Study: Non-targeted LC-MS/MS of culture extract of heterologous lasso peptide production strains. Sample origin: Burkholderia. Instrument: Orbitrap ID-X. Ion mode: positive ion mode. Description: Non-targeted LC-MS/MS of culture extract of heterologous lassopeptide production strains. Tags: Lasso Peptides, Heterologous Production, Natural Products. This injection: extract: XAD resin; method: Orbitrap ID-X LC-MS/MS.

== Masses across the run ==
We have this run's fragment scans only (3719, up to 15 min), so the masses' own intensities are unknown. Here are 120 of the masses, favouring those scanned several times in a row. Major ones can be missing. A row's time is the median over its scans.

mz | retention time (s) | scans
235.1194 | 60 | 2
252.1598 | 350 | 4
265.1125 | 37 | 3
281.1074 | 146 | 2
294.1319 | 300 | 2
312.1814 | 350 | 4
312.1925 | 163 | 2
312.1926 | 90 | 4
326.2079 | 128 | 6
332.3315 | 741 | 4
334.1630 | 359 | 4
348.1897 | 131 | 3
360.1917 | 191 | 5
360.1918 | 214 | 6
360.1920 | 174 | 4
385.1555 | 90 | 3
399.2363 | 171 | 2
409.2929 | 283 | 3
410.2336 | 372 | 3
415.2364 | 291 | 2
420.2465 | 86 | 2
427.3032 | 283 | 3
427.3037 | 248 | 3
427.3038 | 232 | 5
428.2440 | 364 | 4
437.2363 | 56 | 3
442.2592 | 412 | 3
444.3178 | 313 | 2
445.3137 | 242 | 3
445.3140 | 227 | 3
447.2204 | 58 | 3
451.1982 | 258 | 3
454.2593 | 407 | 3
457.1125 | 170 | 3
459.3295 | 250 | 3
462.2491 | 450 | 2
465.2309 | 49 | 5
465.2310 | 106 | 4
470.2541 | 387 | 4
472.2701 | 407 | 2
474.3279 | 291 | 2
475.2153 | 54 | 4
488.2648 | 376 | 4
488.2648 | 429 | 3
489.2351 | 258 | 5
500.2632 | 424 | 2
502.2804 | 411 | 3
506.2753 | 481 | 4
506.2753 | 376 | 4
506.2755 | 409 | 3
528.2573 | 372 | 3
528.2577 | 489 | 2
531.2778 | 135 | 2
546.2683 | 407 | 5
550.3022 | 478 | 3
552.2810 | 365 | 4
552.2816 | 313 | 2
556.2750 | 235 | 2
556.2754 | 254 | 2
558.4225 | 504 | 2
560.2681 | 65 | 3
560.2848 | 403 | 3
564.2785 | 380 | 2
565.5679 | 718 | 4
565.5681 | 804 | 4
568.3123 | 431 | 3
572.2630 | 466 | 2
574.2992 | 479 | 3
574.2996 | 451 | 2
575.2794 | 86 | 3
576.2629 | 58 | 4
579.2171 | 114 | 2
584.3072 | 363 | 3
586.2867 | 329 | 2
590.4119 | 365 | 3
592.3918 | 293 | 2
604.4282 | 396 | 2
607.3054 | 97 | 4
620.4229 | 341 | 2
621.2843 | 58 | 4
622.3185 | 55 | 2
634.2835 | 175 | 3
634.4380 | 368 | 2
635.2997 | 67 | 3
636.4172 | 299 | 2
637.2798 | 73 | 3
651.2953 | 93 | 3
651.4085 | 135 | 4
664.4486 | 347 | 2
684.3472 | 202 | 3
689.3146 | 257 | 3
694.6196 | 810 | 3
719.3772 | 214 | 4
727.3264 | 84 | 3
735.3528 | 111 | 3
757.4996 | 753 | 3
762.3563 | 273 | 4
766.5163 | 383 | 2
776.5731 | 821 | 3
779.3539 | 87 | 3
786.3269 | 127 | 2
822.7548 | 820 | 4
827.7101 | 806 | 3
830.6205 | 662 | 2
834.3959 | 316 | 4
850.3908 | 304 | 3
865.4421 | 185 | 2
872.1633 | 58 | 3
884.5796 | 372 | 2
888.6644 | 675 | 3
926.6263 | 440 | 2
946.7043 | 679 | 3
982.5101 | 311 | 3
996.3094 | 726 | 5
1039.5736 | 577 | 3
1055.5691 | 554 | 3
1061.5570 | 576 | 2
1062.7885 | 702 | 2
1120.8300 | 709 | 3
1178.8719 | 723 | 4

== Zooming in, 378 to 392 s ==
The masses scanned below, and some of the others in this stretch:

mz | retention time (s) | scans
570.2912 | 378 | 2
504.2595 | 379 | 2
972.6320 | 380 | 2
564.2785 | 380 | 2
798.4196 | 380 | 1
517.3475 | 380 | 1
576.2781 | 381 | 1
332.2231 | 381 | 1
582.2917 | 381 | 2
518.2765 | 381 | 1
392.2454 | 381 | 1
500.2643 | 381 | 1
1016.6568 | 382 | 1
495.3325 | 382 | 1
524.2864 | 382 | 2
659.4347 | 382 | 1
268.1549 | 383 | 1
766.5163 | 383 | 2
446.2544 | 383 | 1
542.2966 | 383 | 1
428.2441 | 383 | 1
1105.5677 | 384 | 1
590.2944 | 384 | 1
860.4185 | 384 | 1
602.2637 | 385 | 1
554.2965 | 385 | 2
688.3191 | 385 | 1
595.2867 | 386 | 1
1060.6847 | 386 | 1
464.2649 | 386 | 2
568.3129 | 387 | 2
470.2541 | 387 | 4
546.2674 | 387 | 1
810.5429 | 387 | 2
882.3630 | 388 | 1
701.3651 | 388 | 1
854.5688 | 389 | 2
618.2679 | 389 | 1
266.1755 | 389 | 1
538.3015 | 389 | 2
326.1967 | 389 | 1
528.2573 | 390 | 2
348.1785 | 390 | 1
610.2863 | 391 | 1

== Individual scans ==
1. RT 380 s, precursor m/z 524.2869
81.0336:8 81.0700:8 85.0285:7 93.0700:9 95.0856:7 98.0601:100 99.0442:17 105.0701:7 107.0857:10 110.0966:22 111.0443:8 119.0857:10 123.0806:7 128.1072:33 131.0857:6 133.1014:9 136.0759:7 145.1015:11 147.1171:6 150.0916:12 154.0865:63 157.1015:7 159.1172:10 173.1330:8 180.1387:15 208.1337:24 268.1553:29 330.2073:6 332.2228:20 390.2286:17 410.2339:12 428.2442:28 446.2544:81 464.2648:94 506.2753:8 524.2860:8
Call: C27H42NO9+; most likely C27H41NO9 as [M+H]+. No structure assigned.
Fragment ions:
- 81.0336 = C5H5O+
- 81.0700 = C6H9+
- 85.0285 = C4H5O2+
- 93.0700 = C7H9+
- 95.0856 = C7H11+
- 98.0601 = C5H8NO+
- 99.0442 = C5H7O2+
- 105.0701 = C8H9+
- 107.0857 = C8H11+
- 110.0966 = C7H12N+
- 111.0443 = C6H7O2+
- 119.0857 = C9H11+
- 123.0806 = C8H11O+
- 128.1072 = C7H14NO+
- 131.0857 = C10H11+
- 136.0759 = C8H10NO+
- 145.1015 = C11H13+
- 147.1171 = C11H15+
- 150.0916 = C9H12NO+
- 154.0865 = C8H12NO2+
- 157.1015 = C12H13+
- 159.1172 = C12H15+
- 173.1330 = C13H17+
- 180.1387 = C11H18NO+
- 208.1337 = C12H18NO2+
- 268.1553 = C14H22NO4+
- 330.2073 = C20H28NO3+
- 332.2228 = C20H30NO3+
- 390.2286 = C22H32NO5+
- 410.2339 = C25H32NO4+
- 428.2442 = C25H34NO5+
- 446.2544 = C25H36NO6+ loss of C2H6O3
- 464.2648 = C25H38NO7+ loss of C2H4O2
- 506.2753 = C27H40NO8+ loss of H2O
- 524.2860 = C27H42NO9+ (precursor)
Ranked candidates:
- CC(=O)OC(C)C=CC(=O)NC1CC(C)C(CC=C(C)C=CC2OC(C)(O)C(O)C3(CO3)C2O)OC1C as [M+H]+ 18%
- CC(=O)OC(C)C=CC(=O)NC1CC(C)C(CC=C(C)C=CC2OC(C)(O)C(O)C(O)(CO)C2O)OC1C as [M+H-H2O]+ 9%
- none of these 73%

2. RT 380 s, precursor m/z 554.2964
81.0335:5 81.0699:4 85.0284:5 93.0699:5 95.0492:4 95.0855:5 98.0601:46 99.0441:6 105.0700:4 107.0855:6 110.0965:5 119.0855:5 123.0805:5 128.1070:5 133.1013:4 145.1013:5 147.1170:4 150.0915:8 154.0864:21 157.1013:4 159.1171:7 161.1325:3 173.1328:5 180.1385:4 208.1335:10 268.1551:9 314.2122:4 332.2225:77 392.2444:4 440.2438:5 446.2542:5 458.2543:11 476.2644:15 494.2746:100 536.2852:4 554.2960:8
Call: Ion formula C28H44NO10+; adduct and structure open.
Fragment ions:
- 81.0335 = C5H5O+
- 81.0699 = C6H9+
- 85.0284 = C4H5O2+
- 93.0699 = C7H9+
- 95.0855 = C7H11+
- 98.0601 = C5H8NO+
- 99.0441 = C5H7O2+
- 105.0700 = C8H9+
- 107.0855 = C8H11+
- 110.0965 = C7H12N+
- 119.0855 = C9H11+
- 123.0805 = C8H11O+
- 128.1070 = C7H14NO+
- 145.1013 = C11H13+
- 150.0915 = C9H12NO+
- 154.0864 = C8H12NO2+
- 159.1171 = C12H15+
- 173.1328 = C13H17+
- 180.1385 = C11H18NO+
- 208.1335 = C12H18NO2+
- 268.1551 = C14H22NO4+
- 332.2225 = C20H30NO3+
- 440.2438 = C26H34NO5+
- 446.2542 = C25H36NO6+
- 458.2543 = C26H36NO6+
- 476.2644 = C26H38NO7+ loss of C2H6O3
- 494.2746 = C26H40NO8+ loss of C2H4O2
- 554.2960 = C28H44NO10+ (precursor)

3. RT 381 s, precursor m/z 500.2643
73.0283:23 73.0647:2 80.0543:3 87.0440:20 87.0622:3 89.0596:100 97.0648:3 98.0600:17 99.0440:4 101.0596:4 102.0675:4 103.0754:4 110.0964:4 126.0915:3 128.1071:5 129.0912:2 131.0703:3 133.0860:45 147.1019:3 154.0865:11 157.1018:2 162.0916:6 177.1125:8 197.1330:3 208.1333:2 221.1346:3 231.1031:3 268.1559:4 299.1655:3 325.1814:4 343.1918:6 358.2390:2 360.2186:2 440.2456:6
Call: Formula candidates: C28H38NO7+, score 0.58. Assuming C28H38NO7+: fragments: 343.1918 C21H27O4+, 325.1814 C21H25O3+, 162.0916 C10H12NO+, 154.0865 C8H12NO2+, 101.0596 C5H9O2+, 87.0440 C4H7O2+, 73.0283 C3H5O2+.

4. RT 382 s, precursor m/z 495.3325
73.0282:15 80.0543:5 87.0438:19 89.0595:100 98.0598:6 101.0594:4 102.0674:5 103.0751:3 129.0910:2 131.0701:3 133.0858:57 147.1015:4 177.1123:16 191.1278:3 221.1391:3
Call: Formula candidates: C28H47O7+, score 0.81. Assuming C28H47O7+: assigned ions: 101.0594 C5H9O2+, 87.0438 C4H7O2+, 73.0282 C3H5O2+.

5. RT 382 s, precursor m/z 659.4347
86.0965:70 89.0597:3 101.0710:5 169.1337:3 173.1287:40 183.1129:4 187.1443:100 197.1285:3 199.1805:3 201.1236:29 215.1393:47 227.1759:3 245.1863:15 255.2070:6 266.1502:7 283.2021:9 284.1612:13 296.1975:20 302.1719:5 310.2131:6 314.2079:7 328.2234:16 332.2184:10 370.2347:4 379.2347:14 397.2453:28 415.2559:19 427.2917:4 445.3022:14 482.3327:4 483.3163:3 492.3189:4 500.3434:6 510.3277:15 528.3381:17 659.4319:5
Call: Small ions: 173.1287 C8H17N2O2+, 101.0710 C4H9N2O+, 86.0965 C5H12N+. Possible markers: 86.0965 (leucine or isoleucine immonium). Formula candidates: C31H59N6O9+, score 0.35.

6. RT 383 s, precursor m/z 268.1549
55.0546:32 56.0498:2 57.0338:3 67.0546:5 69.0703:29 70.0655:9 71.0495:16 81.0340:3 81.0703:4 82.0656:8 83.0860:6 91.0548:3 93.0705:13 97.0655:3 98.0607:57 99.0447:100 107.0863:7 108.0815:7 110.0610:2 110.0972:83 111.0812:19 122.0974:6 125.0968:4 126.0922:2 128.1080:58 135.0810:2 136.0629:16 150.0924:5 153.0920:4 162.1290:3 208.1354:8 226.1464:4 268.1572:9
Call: Ion formula C14H22NO4+; adduct and structure open. May be an in-source fragment.
Fragment ions:
- 55.0546 = C4H7+
- 67.0546 = C5H7+
- 69.0703 = C5H9+
- 70.0655 = C4H8N+
- 71.0495 = C4H7O+
- 81.0703 = C6H9+
- 82.0656 = C5H8N+
- 83.0860 = C6H11+
- 93.0705 = C7H9+
- 98.0607 = C5H8NO+
- 99.0447 = C5H7O2+
- 107.0863 = C8H11+
- 108.0815 = C7H10N+
- 110.0972 = C7H12N+
- 111.0812 = C7H11O+
- 122.0974 = C8H12N+
- 125.0968 = C8H13O+
- 128.1080 = C7H14NO+
- 150.0924 = C9H12NO+
- 153.0920 = C9H13O2+
- 268.1572 = C14H22NO4+ (precursor)

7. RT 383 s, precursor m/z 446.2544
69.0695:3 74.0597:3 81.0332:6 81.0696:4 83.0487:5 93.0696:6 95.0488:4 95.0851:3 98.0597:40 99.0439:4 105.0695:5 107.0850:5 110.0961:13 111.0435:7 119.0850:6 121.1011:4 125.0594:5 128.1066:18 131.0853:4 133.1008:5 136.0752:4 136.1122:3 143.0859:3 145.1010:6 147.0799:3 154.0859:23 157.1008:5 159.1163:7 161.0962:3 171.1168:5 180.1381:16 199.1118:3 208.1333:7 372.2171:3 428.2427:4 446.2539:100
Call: Ion formula C25H36NO6+; adduct and structure open.
Fragment ions:
- 69.0695 = C5H9+
- 74.0597 = C3H8NO+
- 81.0332 = C5H5O+
- 81.0696 = C6H9+
- 83.0487 = C5H7O+
- 93.0696 = C7H9+
- 95.0488 = C6H7O+
- 95.0851 = C7H11+
- 98.0597 = C5H8NO+
- 99.0439 = C5H7O2+
- 105.0695 = C8H9+
- 107.0850 = C8H11+
- 110.0961 = C7H12N+
- 111.0435 = C6H7O2+
- 119.0850 = C9H11+
- 121.1011 = C9H13+
- 125.0594 = C7H9O2+
- 128.1066 = C7H14NO+
- 131.0853 = C10H11+
- 136.0752 = C8H10NO+
- 136.1122 = C9H14N+
- 143.0859 = C11H11+
- 145.1010 = C11H13+
- 147.0799 = C10H11O+
- 154.0859 = C8H12NO2+
- 157.1008 = C12H13+
- 159.1163 = C12H15+
- 161.0962 = C11H13O+
- 171.1168 = C13H15+
- 180.1381 = C11H18NO+
- 199.1118 = C14H15O+
- 208.1333 = C12H18NO2+
- 372.2171 = C22H30NO4+ loss of C3H6O2
- 428.2427 = C25H34NO5+ loss of H2O
- 446.2539 = C25H36NO6+ (precursor)

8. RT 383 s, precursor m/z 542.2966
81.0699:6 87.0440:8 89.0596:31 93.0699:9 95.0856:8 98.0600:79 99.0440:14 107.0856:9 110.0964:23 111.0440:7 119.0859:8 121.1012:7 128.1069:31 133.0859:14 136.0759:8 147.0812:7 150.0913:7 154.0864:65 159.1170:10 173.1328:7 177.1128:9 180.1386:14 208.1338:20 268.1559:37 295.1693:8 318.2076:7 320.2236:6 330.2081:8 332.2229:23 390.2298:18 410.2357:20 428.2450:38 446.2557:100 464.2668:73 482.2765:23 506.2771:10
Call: [M+H]+ of C27H43NO10; a weak lead is CC(=O)OC(C)C=CC(=O)NC1CC(C)C(CC=C(C)C=CC2OC(C)(O)C(O)C(O)(CO)C2O)OC1C or something close to it.
Fragment ions:
- 81.0699 = C6H9+
- 87.0440 = C4H7O2+
- 89.0596 = C4H9O2+
- 93.0699 = C7H9+
- 95.0856 = C7H11+
- 98.0600 = C5H8NO+
- 99.0440 = C5H7O2+
- 107.0856 = C8H11+
- 110.0964 = C7H12N+
- 111.0440 = C6H7O2+
- 119.0859 = C9H11+
- 121.1012 = C9H13+
- 128.1069 = C7H14NO+
- 136.0759 = C8H10NO+
- 147.0812 = C10H11O+
- 150.0913 = C9H12NO+
- 154.0864 = C8H12NO2+
- 159.1170 = C12H15+
- 173.1328 = C13H17+
- 177.1128 = C8H17O4+
- 180.1386 = C11H18NO+
- 208.1338 = C12H18NO2+
- 295.1693 = C20H23O2+
- 318.2076 = C19H28NO3+
- 320.2236 = C19H30NO3+
- 332.2229 = C20H30NO3+
- 428.2450 = C25H34NO5+
- 446.2557 = C25H36NO6+
- 482.2765 = C25H40NO8+ loss of C2H4O2
- 506.2771 = C27H40NO8+ loss of 2 H2O
Ranked candidates for C27H43NO10 [M+H]+:
- CC(=O)OC(C)C=CC(=O)NC1CC(C)C(CC=C(C)C=CC2OC(C)(O)C(O)C(O)(CO)C2O)OC1C 19%
- none of these 81%

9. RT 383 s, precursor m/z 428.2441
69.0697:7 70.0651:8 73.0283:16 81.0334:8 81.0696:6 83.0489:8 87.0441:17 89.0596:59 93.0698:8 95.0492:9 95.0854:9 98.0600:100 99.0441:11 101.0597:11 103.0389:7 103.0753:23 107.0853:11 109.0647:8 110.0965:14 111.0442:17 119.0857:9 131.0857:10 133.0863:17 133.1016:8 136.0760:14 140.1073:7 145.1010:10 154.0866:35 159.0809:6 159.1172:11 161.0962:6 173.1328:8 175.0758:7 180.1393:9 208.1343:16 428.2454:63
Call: Ion formula probably C25H34NO5+. May be an in-source fragment.
Fragment ions:
- 69.0697 = C5H9+
- 70.0651 = C4H8N+
- 73.0283 = C3H5O2+
- 81.0334 = C5H5O+
- 81.0696 = C6H9+
- 83.0489 = C5H7O+
- 87.0441 = C4H7O2+
- 93.0698 = C7H9+
- 95.0492 = C6H7O+
- 95.0854 = C7H11+
- 98.0600 = C5H8NO+
- 99.0441 = C5H7O2+
- 101.0597 = C5H9O2+
- 103.0389 = C4H7O3+
- 103.0753 = C5H11O2+
- 107.0853 = C8H11+
- 109.0647 = C7H9O+
- 110.0965 = C7H12N+
- 111.0442 = C6H7O2+
- 119.0857 = C9H11+
- 131.0857 = C10H11+
- 136.0760 = C8H10NO+
- 140.1073 = C8H14NO+
- 145.1010 = C11H13+
- 154.0866 = C8H12NO2+
- 159.0809 = C11H11O+
- 159.1172 = C12H15+
- 161.0962 = C11H13O+
- 173.1328 = C13H17+
- 175.0758 = C11H11O2+
- 180.1393 = C11H18NO+
- 208.1343 = C12H18NO2+
- 428.2454 = C25H34NO5+ (precursor)

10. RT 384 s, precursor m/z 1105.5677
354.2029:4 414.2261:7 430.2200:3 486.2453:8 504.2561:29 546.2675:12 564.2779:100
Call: Appears at about the same time as scan 8, and together they fit one molecule, C27H43NO10, as [M+H]+ there and [2M+Na]+ here. So this ion is probably C54H86N2NaO20+.

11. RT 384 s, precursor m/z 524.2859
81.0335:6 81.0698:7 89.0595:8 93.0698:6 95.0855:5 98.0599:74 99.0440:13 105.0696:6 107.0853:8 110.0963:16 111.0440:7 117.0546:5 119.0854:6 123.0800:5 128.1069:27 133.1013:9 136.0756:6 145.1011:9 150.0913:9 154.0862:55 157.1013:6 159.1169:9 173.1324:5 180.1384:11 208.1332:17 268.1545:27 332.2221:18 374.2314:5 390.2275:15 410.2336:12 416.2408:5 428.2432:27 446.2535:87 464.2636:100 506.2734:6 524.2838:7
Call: Appears at about the same time as scan 8, and the two masses fit one molecule, C27H43NO10, as [M+H]+ there and [M+H-H2O]+ here. The ion is then C27H42NO9+.
Fragment ions:
- 81.0335 = C5H5O+
- 81.0698 = C6H9+
- 89.0595 = C4H9O2+
- 93.0698 = C7H9+
- 98.0599 = C5H8NO+
- 99.0440 = C5H7O2+
- 105.0696 = C8H9+
- 107.0853 = C8H11+
- 110.0963 = C7H12N+
- 117.0546 = C5H9O3+
- 119.0854 = C9H11+
- 128.1069 = C7H14NO+
- 145.1011 = C11H13+
- 154.0862 = C8H12NO2+
- 157.1013 = C12H13+
- 180.1384 = C11H18NO+
- 208.1332 = C12H18NO2+
- 268.1545 = C14H22NO4+
- 332.2221 = C20H30NO3+
- 428.2432 = C25H34NO5+
- 446.2535 = C25H36NO6+ loss of C2H6O3
- 464.2636 = C25H38NO7+ loss of C2H4O2
- 506.2734 = C27H40NO8+ loss of H2O
- 524.2838 = C27H42NO9+ (precursor)

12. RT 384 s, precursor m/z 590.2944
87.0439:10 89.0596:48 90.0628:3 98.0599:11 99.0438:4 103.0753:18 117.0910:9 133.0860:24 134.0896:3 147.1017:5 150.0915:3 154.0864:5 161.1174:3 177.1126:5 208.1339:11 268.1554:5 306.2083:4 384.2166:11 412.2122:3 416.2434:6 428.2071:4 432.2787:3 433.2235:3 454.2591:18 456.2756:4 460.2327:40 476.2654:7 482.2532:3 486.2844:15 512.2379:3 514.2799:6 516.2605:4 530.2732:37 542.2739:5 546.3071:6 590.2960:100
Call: C29H45NNaO10+; most likely C29H45NO10 as [M+Na]+. No structure assigned. Another ion of the same compound would help confirm this.
Fragment ions:
- 87.0439 = C4H7O2+
- 89.0596 = C4H9O2+
- 98.0599 = C5H8NO+
- 99.0438 = C5H7O2+
- 103.0753 = C5H11O2+
- 117.0910 = C6H13O2+
- 147.1017 = C7H15O3+
- 150.0915 = C9H12NO+
- 154.0864 = C8H12NO2+
- 161.1174 = C8H17O3+
- 177.1126 = C8H17O4+
- 208.1339 = C12H18NO2+
- 268.1554 = C14H22NO4+
- 384.2166 = C23H30NO4+
- 416.2434 = C24H34NO5+
- 433.2235 = C24H33O7+
- 454.2591 = C27H36NO5+
- 456.2756 = C27H38NO5+
- 476.2654 = C26H38NO7+
- 516.2605 = C28H38NO8+
- 530.2732 = C27H41NNaO8+ loss of C2H4O2
- 542.2739 = C28H41NNaO8+ loss of CH4O2
- 590.2960 = C29H45NNaO10+ (precursor)

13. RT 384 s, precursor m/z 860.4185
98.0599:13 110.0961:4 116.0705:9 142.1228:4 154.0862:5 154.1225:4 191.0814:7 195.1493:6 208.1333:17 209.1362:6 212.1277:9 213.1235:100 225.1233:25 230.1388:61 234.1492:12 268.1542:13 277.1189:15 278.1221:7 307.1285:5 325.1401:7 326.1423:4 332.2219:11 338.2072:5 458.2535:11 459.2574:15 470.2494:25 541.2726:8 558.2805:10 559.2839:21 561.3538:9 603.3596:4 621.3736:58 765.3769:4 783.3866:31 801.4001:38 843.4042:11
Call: Small ions: 116.0705 C5H10NO2+, 98.0599 C5H8NO+.

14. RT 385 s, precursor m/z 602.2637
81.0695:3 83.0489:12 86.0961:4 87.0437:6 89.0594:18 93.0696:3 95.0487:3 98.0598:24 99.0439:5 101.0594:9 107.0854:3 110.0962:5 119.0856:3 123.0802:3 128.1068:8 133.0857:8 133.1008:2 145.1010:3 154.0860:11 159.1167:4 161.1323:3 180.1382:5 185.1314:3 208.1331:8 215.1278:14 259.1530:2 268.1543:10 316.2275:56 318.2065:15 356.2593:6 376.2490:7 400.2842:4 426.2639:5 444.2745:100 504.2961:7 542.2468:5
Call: Ion formula probably C28H44NO11S+.
Fragment ions:
- 83.0489 = C5H7O+
- 87.0437 = C4H7O2+
- 89.0594 = C4H9O2+
- 98.0598 = C5H8NO+
- 99.0439 = C5H7O2+
- 101.0594 = C5H9O2+
- 110.0962 = C7H12N+
- 128.1068 = C7H14NO+
- 154.0860 = C8H12NO2+
- 159.1167 = C12H15+
- 180.1382 = C11H18NO+
- 208.1331 = C12H18NO2+
- 215.1278 = C11H19O4+
- 268.1543 = C14H22NO4+
- 316.2275 = C20H30NO2+
- 318.2065 = C19H28NO3+
- 356.2593 = C23H34NO2+
- 376.2490 = C22H34NO4+
- 426.2639 = C26H36NO4+
- 444.2745 = C26H38NO5+
- 504.2961 = C28H42NO7+ loss of H2O4S

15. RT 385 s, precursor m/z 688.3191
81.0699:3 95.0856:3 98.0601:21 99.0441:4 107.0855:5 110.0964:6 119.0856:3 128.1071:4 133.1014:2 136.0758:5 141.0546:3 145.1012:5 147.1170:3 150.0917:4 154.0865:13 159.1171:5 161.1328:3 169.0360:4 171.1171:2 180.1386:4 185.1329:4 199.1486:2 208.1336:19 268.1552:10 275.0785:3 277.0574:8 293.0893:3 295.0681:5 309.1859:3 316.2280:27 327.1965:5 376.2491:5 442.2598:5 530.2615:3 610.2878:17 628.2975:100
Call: Ion formula probably C31H47N5NaO11+. Another ion of the same compound would help confirm this.
Fragment ions:
- 98.0601 = C5H8NO+
- 99.0441 = C5H7O2+
- 107.0855 = C8H11+
- 110.0964 = C7H12N+
- 128.1071 = C7H14NO+
- 136.0758 = C8H10NO+
- 145.1012 = C11H13+
- 154.0865 = C8H12NO2+
- 159.1171 = C12H15+
- 169.0360 = C5H5N4O3+
- 208.1336 = C12H18NO2+
- 316.2280 = C20H30NO2+
- 327.1965 = C21H27O3+

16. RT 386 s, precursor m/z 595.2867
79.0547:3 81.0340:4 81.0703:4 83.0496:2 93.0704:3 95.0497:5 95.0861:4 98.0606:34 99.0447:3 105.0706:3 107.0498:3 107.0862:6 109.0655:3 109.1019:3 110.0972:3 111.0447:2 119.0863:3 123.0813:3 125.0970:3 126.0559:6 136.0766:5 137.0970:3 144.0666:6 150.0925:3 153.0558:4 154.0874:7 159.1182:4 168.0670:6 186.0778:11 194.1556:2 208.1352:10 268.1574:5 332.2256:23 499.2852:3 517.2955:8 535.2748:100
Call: Small ions: 107.0862 C8H11+, 98.0606 C5H8NO+.

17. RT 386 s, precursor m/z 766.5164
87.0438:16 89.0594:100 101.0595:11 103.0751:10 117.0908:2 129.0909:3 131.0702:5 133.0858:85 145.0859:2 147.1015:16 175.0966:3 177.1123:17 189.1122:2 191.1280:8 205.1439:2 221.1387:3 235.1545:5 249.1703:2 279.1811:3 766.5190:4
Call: C35H76NO16+; most likely C35H72O16 as [M+NH4]+. No structure assigned. Class: Organooxygen compounds.
Fragment ions:
- 87.0438 = C4H7O2+
- 89.0594 = C4H9O2+
- 101.0595 = C5H9O2+
- 103.0751 = C5H11O2+
- 131.0702 = C6H11O3+
- 147.1015 = C7H15O3+
- 177.1123 = C8H17O4+
- 191.1280 = C9H19O4+
- 235.1545 = C11H23O5+
- 766.5190 = C35H76NO16+ (precursor)

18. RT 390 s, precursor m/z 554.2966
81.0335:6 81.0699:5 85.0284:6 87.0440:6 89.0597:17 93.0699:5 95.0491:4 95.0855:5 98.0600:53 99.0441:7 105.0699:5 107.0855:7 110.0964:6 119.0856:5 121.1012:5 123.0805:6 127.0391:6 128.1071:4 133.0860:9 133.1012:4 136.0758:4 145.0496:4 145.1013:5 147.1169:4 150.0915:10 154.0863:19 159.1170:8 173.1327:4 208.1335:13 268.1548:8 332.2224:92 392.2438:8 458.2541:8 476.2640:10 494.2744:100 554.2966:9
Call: Ion formula C28H44NO10+; adduct and structure open.
Fragment ions:
- 81.0335 = C5H5O+
- 81.0699 = C6H9+
- 85.0284 = C4H5O2+
- 87.0440 = C4H7O2+
- 89.0597 = C4H9O2+
- 93.0699 = C7H9+
- 95.0855 = C7H11+
- 98.0600 = C5H8NO+
- 99.0441 = C5H7O2+
- 105.0699 = C8H9+
- 107.0855 = C8H11+
- 110.0964 = C7H12N+
- 119.0856 = C9H11+
- 121.1012 = C9H13+
- 123.0805 = C8H11O+
- 127.0391 = C6H7O3+
- 145.0496 = C6H9O4+
- 145.1013 = C11H13+
- 147.1169 = C11H15+
- 150.0915 = C9H12NO+
- 154.0863 = C8H12NO2+
- 159.1170 = C12H15+
- 208.1335 = C12H18NO2+
- 268.1548 = C14H22NO4+
- 332.2224 = C20H30NO3+
- 392.2438 = C22H34NO5+
- 458.2541 = C26H36NO6+
- 476.2640 = C26H38NO7+ loss of C2H6O3
- 494.2744 = C26H40NO8+ loss of C2H4O2
- 554.2966 = C28H44NO10+ (precursor)

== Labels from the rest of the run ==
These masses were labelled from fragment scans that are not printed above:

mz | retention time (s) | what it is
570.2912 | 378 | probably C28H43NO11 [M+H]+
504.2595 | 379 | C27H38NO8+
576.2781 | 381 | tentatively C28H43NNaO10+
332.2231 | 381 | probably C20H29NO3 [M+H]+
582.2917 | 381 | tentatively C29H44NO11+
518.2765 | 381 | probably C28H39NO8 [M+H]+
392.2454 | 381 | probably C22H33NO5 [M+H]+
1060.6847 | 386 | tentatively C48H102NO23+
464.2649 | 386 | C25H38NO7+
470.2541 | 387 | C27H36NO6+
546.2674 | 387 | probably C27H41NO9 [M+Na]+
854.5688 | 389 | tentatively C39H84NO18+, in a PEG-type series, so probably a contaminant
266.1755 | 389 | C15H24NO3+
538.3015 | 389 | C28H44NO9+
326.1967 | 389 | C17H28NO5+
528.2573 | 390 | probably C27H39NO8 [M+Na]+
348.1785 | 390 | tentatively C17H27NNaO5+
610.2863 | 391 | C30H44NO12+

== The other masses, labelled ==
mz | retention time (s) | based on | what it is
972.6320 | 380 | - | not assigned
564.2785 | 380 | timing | probably [M+Na]+ of the molecule that gives 542.2966 (C27H43NO10)
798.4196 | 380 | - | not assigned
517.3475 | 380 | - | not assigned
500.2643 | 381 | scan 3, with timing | probably [M+H-H2O]+ of the molecule that gives 518.2765 (C28H39NO8)
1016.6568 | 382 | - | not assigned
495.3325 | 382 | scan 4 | not assigned
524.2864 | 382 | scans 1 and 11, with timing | probably [M+H-H2O]+ of the molecule that gives 542.2966 (C27H43NO10)
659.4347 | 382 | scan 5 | not assigned
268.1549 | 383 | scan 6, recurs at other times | C14H22NO4+ (perhaps background, or a peak's tail)
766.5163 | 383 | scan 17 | probably C35H72O16 [M+NH4]+, in a PEG-type series, so probably a contaminant
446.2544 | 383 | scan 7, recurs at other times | C25H36NO6+ (perhaps background, or a peak's tail)
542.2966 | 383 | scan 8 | tentatively CC(=O)OC(C)C=CC(=O)NC1CC(C)C(CC=C(C)C=CC2OC(C)(O)C(O)C(O)(CO)C2O)OC1C or an isomer, C27H43NO10 [M+H]+
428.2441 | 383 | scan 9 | tentatively C25H34NO5+
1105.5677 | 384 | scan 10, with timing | probably [2M+Na]+ of the molecule that gives 542.2966 (C27H43NO10)
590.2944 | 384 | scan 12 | probably C29H45NO10 [M+Na]+
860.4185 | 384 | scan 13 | not assigned
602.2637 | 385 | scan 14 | tentatively C28H44NO11S+
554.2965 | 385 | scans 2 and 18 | C28H44NO10+
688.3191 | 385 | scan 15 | tentatively C31H47N5NaO11+
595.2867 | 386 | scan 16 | not assigned
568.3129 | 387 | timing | probably [M+H]+ of the molecule that gives 590.2944 (C29H45NO10)
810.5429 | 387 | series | probably a PEG-type polymer or detergent, in a series with steps of C2H4O
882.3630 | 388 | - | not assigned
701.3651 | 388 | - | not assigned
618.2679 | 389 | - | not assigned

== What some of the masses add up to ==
- At 381 s, 2 masses probably come from one molecule, C28H39NO8: 518.2765 [M+H]+ and 500.2643 [M+H-H2O]+.
- At 383 s, 4 masses probably come from one molecule, tentatively CC(=O)OC(C)C=CC(=O)NC1CC(C)C(CC=C(C)C=CC2OC(C)(O)C(O)C(O)(CO)C2O)OC1C or an isomer (C27H43NO10): 542.2966 [M+H]+, 564.2785 [M+Na]+, 524.2864 [M+H-H2O]+ and 1105.5677 [2M+Na]+.
- At 384 s, 2 masses probably come from one molecule, C29H45NO10: 590.2944 [M+Na]+ and 568.3129 [M+H]+.